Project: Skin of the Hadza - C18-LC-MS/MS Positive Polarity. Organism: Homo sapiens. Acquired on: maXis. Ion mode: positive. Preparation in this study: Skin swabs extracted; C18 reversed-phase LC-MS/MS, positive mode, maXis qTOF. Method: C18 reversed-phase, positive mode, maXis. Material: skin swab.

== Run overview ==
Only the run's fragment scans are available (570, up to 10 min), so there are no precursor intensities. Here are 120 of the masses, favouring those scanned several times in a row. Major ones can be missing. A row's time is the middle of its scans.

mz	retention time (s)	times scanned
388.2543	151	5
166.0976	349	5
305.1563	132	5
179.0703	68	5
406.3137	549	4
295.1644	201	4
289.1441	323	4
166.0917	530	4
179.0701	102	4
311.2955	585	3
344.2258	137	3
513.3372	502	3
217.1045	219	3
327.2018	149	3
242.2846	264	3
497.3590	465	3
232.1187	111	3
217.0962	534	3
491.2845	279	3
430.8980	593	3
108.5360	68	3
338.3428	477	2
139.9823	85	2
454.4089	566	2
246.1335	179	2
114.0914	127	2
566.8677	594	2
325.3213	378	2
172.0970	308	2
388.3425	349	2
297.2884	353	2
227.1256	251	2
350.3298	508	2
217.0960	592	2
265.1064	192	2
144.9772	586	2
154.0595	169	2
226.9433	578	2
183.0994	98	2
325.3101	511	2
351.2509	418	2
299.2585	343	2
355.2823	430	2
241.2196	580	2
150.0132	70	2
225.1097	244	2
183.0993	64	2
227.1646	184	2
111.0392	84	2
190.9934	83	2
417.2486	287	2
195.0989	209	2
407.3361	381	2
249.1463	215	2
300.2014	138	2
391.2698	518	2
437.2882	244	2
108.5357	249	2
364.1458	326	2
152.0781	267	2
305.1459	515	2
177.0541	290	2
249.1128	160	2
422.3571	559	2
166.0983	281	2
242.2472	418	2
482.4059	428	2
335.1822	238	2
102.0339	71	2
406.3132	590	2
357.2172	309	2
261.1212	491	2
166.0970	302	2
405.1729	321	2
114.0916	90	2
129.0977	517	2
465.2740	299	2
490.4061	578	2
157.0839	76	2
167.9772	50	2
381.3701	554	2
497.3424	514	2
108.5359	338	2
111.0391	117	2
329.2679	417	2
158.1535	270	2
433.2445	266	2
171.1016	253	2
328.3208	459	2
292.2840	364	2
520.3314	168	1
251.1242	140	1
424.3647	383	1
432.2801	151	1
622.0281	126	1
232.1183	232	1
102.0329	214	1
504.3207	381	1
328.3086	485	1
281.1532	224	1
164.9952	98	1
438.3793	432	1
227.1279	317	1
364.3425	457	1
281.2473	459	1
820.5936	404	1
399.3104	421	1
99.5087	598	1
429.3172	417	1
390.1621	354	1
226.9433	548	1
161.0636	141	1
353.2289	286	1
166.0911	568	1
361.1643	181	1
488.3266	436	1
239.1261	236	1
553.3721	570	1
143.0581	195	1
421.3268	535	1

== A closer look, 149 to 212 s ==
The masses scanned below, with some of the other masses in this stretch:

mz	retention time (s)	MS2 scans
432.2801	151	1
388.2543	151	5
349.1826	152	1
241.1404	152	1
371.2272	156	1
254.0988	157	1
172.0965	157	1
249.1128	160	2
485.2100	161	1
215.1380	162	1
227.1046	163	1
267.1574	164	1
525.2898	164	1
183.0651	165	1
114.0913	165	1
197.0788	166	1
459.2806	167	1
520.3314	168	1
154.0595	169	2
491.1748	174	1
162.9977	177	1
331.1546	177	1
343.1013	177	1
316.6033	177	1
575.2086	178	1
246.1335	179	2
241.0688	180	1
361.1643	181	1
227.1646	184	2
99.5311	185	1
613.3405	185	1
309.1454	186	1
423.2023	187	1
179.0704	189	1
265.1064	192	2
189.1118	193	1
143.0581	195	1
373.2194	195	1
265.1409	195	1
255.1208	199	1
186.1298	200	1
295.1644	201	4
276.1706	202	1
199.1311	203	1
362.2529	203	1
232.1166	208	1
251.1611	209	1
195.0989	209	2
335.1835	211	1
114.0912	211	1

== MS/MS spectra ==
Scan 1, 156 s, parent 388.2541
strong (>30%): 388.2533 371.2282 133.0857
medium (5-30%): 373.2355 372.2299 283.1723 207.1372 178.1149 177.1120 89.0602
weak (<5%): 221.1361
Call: [M+NH4]+ of C16H34O9, probably Octaethylene glycol, OCCOCCOCCOCCOCCOCCOCCOCCO. (p = 0.85). Likely class: Organooxygen compounds.
Possible structures for C16H34O9 [M+NH4]+ (probability): Octaethylene glycol, OCCOCCOCCOCCOCCOCCOCCOCCO: 0.85; something else: 0.15
Assigned peaks: m/z 89.0602 C4H9O2+ (piece *CCOCCO); m/z 133.0857 C6H13O3+ (piece *CCOCCOCCO); m/z 177.1120 C8H17O4+ (piece *CCOCCOCCOCCO); m/z 207.1372 C13H19O2+; m/z 371.2282 C16H35O9+ (NH3 lost); m/z 388.2533 precursor

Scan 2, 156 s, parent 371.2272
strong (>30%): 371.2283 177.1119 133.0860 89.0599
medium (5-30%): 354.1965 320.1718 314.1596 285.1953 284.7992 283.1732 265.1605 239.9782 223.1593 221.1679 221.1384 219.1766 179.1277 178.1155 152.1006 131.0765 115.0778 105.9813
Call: Elutes with scan 1, and the two masses fit one molecule, C16H34O9, as [M+NH4]+ there and [M+H]+ here. The ion is then C16H35O9+.
Assigned peaks: m/z 89.0599 C4H9O2+; m/z 133.0860 C6H13O3+; m/z 177.1119 C8H17O4+ (C8H18O5 lost); m/z 179.1277 C8H19O4+ (C8H16O5 lost); m/z 219.1766 C15H23O+; m/z 221.1384 C10H21O5+ (C6H14O4 lost); m/z 371.2283 precursor

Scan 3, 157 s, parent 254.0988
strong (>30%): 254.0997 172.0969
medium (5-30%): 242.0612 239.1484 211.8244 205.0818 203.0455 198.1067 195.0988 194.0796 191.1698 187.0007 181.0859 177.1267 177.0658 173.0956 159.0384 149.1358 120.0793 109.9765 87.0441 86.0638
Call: Ion formula C10H17NNaO5+; adduct and structure open. This scan alone may not settle the call.

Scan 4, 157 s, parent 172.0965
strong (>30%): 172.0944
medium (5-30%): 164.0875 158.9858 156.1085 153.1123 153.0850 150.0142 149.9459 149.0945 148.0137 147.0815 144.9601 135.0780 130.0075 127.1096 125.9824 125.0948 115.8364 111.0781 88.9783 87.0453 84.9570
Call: Fragments with one fitting formula: 87.0453 C4H7O2+.

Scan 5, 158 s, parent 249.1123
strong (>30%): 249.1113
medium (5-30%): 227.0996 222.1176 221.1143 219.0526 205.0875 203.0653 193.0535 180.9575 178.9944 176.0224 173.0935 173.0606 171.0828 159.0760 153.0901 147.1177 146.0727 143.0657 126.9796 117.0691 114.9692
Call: Tentative composition C14H17O4+.

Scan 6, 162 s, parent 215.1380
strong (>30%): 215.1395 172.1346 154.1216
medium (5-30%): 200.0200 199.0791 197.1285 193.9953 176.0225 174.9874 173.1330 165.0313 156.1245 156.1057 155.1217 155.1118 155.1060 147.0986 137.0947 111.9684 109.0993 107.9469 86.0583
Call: Losses from the precursor: H2O to 197.1285.

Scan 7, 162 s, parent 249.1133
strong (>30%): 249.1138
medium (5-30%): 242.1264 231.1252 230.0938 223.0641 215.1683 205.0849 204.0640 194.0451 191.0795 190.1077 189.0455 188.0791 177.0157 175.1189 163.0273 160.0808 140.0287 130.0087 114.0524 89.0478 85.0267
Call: Tentative composition C14H17O4+. This scan alone may not settle the call. Some main peaks are unassigned, so the spectrum may be mixed.

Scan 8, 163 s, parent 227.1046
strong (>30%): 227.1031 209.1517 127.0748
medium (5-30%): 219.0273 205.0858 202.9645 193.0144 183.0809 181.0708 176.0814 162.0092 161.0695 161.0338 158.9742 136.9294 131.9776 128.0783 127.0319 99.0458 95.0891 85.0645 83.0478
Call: Fragments with one fitting formula: 99.0458 C5H7O2+.

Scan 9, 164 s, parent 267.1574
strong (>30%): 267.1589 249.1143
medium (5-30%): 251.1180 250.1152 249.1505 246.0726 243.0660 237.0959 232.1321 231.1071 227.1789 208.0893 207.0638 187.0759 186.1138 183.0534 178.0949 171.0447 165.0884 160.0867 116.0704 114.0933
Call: Fragments with one fitting formula: 116.0704 C5H10NO2+.

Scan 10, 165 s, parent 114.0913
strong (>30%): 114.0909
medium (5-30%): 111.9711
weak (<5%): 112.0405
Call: Ion formula C6H12NO+; adduct and structure open. This scan alone may not settle the call.

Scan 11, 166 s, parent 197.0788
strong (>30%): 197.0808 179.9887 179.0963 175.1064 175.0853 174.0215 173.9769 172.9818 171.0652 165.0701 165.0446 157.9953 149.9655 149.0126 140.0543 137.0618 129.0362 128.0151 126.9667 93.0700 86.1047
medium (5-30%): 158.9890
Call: Tentative composition C8H14NaO4+. Another ion of the same compound would help confirm this. Some main peaks are unassigned, so the spectrum may be mixed.

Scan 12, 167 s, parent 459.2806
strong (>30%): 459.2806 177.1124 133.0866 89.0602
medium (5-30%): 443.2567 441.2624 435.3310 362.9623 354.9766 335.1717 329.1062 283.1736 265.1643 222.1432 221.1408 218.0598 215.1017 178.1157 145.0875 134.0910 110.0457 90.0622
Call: [M+H]+ of C20H42O11, probably decaethylene glycol, OCCOCCOCCOCCOCCOCCOCCOCCOCCOCCO. (p = 0.83).
Possible structures for C20H42O11 [M+H]+ (probability): decaethylene glycol, OCCOCCOCCOCCOCCOCCOCCOCCOCCOCCO: 0.83; something else: 0.17
Assigned peaks: m/z 89.0602 C4H9O2+ (piece *CCOCCO); m/z 133.0866 C6H13O3+ (piece *CCOCCOCCO); m/z 145.0875 C7H13O3+; m/z 177.1124 C8H17O4+ (piece *CCOCCOCCOCCO); m/z 221.1408 C10H21O5+ (piece *CCOCCOCCOCCOCCO); m/z 265.1643 C12H25O6+ (piece *CCOCCOCCOCCOCCOCCO); m/z 283.1736 C12H27O7+ (piece *OCCOCCOCCOCCOCCOCCO); m/z 459.2806 precursor

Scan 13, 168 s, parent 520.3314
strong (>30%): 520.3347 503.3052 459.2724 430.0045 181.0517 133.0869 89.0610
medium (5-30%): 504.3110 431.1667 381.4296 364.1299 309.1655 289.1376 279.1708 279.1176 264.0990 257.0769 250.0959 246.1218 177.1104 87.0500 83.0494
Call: Losses from the precursor: NH3 to 503.3052. Fragments with one fitting formula: 89.0610 C4H9O2+. Possible markers: 89.0610 (polyethylene glycol unit).

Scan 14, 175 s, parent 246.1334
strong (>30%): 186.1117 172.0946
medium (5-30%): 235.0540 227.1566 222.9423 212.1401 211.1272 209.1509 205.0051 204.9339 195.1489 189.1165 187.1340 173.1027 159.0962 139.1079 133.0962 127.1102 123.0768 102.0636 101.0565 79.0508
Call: Tentative composition C11H20NO5+. This scan alone may not settle the call. Some main peaks are unassigned, so the spectrum may be mixed.

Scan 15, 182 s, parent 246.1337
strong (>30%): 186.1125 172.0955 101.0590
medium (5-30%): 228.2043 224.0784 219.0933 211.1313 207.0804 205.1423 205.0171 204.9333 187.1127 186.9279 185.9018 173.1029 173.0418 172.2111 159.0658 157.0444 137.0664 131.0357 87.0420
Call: Tentative composition C11H20NO5+.

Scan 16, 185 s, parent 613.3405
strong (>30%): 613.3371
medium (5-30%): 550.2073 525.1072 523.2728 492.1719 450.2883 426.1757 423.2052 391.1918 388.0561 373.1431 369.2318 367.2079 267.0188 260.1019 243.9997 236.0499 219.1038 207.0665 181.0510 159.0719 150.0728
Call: Tentative composition C26H54NaO14+. Another ion of the same compound would help confirm this.

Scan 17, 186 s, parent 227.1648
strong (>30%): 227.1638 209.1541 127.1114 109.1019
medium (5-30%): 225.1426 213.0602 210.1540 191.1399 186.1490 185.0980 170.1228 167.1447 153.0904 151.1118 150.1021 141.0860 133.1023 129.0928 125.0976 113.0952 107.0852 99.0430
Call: Ion formula C13H23O3+; adduct and structure open. (p = 0.99).
Assigned peaks: m/z 99.0430 C5H7O2+ (C8H16O lost); m/z 107.0852 C8H11+ (C5H12O3 lost); m/z 109.1019 C8H13+ (C5H10O3 lost); m/z 113.0952 C7H13O+ (C6H10O2 lost); m/z 125.0976 C8H13O+ (C5H10O2 lost); m/z 127.1114 C8H15O+ (C5H8O2 lost); m/z 133.1023 C10H13+; m/z 151.1118 C10H15O+ (C3H8O2 lost); m/z 153.0904 C9H13O2+ (C4H10O lost); m/z 167.1447 C11H19O+ (C2H4O2 lost); m/z 209.1541 C13H21O2+ (H2O lost); m/z 227.1638 precursor

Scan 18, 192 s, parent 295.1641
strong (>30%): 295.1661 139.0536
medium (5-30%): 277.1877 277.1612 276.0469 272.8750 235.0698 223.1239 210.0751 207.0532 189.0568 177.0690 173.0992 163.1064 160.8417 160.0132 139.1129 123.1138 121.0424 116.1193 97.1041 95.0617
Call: Fragments with one fitting formula: 116.1193 C5H14N3+, 95.0617 C5H7N2+.

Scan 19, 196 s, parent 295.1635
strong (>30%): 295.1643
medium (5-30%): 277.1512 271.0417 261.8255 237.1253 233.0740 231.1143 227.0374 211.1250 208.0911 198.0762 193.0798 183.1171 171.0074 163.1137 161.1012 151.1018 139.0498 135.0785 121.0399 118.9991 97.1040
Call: Losses from the precursor: H2O to 277.1512.

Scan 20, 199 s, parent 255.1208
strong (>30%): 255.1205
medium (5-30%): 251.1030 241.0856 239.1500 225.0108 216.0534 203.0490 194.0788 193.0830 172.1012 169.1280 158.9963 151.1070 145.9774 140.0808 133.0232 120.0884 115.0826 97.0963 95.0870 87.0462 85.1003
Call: Fragments with one fitting formula: 151.1070 C5H15N2O3+, 95.0870 C7H11+, 85.1003 C6H13+.

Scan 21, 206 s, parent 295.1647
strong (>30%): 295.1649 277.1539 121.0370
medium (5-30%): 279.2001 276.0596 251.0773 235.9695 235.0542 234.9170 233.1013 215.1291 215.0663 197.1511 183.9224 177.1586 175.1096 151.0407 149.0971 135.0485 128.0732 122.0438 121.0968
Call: Tentative composition C15H23N2O4+. The call may need more than this one scan.

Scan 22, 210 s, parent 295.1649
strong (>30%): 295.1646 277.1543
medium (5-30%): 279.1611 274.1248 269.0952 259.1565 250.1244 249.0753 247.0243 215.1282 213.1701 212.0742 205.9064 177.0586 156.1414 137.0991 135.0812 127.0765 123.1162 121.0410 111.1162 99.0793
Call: Losses from the precursor: H2O to 277.1543. Candidate ion formulas, none certain: C15H23N2O4+ 0.77. Top candidate: [M+H]+ of C15H22N2O4. Under C15H23N2O4+: assigned product ions: 277.1543 C15H21N2O3+, 215.1282 C11H19O4+, 135.0812 C9H11O+, 127.0765 C7H11O2+, 123.1162 C9H15+, 121.0410 C6H5N2O+, 111.1162 C8H15+.

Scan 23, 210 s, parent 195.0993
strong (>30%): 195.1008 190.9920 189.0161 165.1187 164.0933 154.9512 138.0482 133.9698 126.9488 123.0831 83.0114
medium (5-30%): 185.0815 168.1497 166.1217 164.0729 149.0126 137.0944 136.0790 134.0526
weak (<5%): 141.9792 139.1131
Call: Tentative composition C9H16NaO3+. Another ion of the same compound would help confirm this. Some main peaks are unassigned, so the spectrum may be mixed.

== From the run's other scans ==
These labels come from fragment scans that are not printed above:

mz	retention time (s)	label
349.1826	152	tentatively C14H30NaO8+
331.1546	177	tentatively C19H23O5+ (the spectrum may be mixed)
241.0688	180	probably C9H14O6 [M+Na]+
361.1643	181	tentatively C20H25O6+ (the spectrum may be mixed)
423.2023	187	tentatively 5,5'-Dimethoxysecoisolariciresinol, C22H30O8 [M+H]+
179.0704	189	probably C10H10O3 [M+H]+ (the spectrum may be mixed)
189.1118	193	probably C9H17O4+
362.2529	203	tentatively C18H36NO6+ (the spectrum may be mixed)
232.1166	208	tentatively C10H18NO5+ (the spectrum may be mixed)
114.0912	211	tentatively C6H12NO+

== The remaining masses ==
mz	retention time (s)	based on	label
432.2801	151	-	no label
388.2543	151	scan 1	likely Octaethylene glycol, C16H34O9 [M+NH4]+, usually a lab contaminant
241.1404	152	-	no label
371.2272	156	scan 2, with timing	probably [M+H]+ of the molecule that gives 388.2543 (likely Octaethylene glycol), usually a lab contaminant
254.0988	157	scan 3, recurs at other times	probably C10H17NNaO5+ (perhaps background, or a peak's tail)
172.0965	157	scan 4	no label
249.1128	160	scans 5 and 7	tentatively C14H17O4+
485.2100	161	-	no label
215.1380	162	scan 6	no label
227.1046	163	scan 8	no label
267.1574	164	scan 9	no label
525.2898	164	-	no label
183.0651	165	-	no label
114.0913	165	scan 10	probably C6H12NO+
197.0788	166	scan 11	tentatively C8H14NaO4+ (the spectrum may be mixed)
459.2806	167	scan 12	likely decaethylene glycol, C20H42O11 [M+H]+, usually a lab contaminant
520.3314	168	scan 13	no label
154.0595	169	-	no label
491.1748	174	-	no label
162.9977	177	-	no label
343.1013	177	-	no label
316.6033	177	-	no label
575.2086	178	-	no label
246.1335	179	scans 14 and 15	tentatively C11H20NO5+ (the spectrum may be mixed)
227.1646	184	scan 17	C13H23O3+
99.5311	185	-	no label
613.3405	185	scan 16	tentatively C26H54NaO14+
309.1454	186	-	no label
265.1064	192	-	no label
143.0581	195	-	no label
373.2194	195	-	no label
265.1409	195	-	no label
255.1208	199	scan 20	no label
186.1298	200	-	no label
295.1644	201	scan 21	tentatively C15H23N2O4+
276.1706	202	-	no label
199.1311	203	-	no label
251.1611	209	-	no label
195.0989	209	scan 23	tentatively C9H16NaO3+ (the spectrum may be mixed)
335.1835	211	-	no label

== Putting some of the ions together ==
- At 151 s, 2 masses probably come from one molecule, likely Octaethylene glycol (C16H34O9), usually a lab contaminant: 388.2543 [M+NH4]+ and 371.2272 [M+H]+.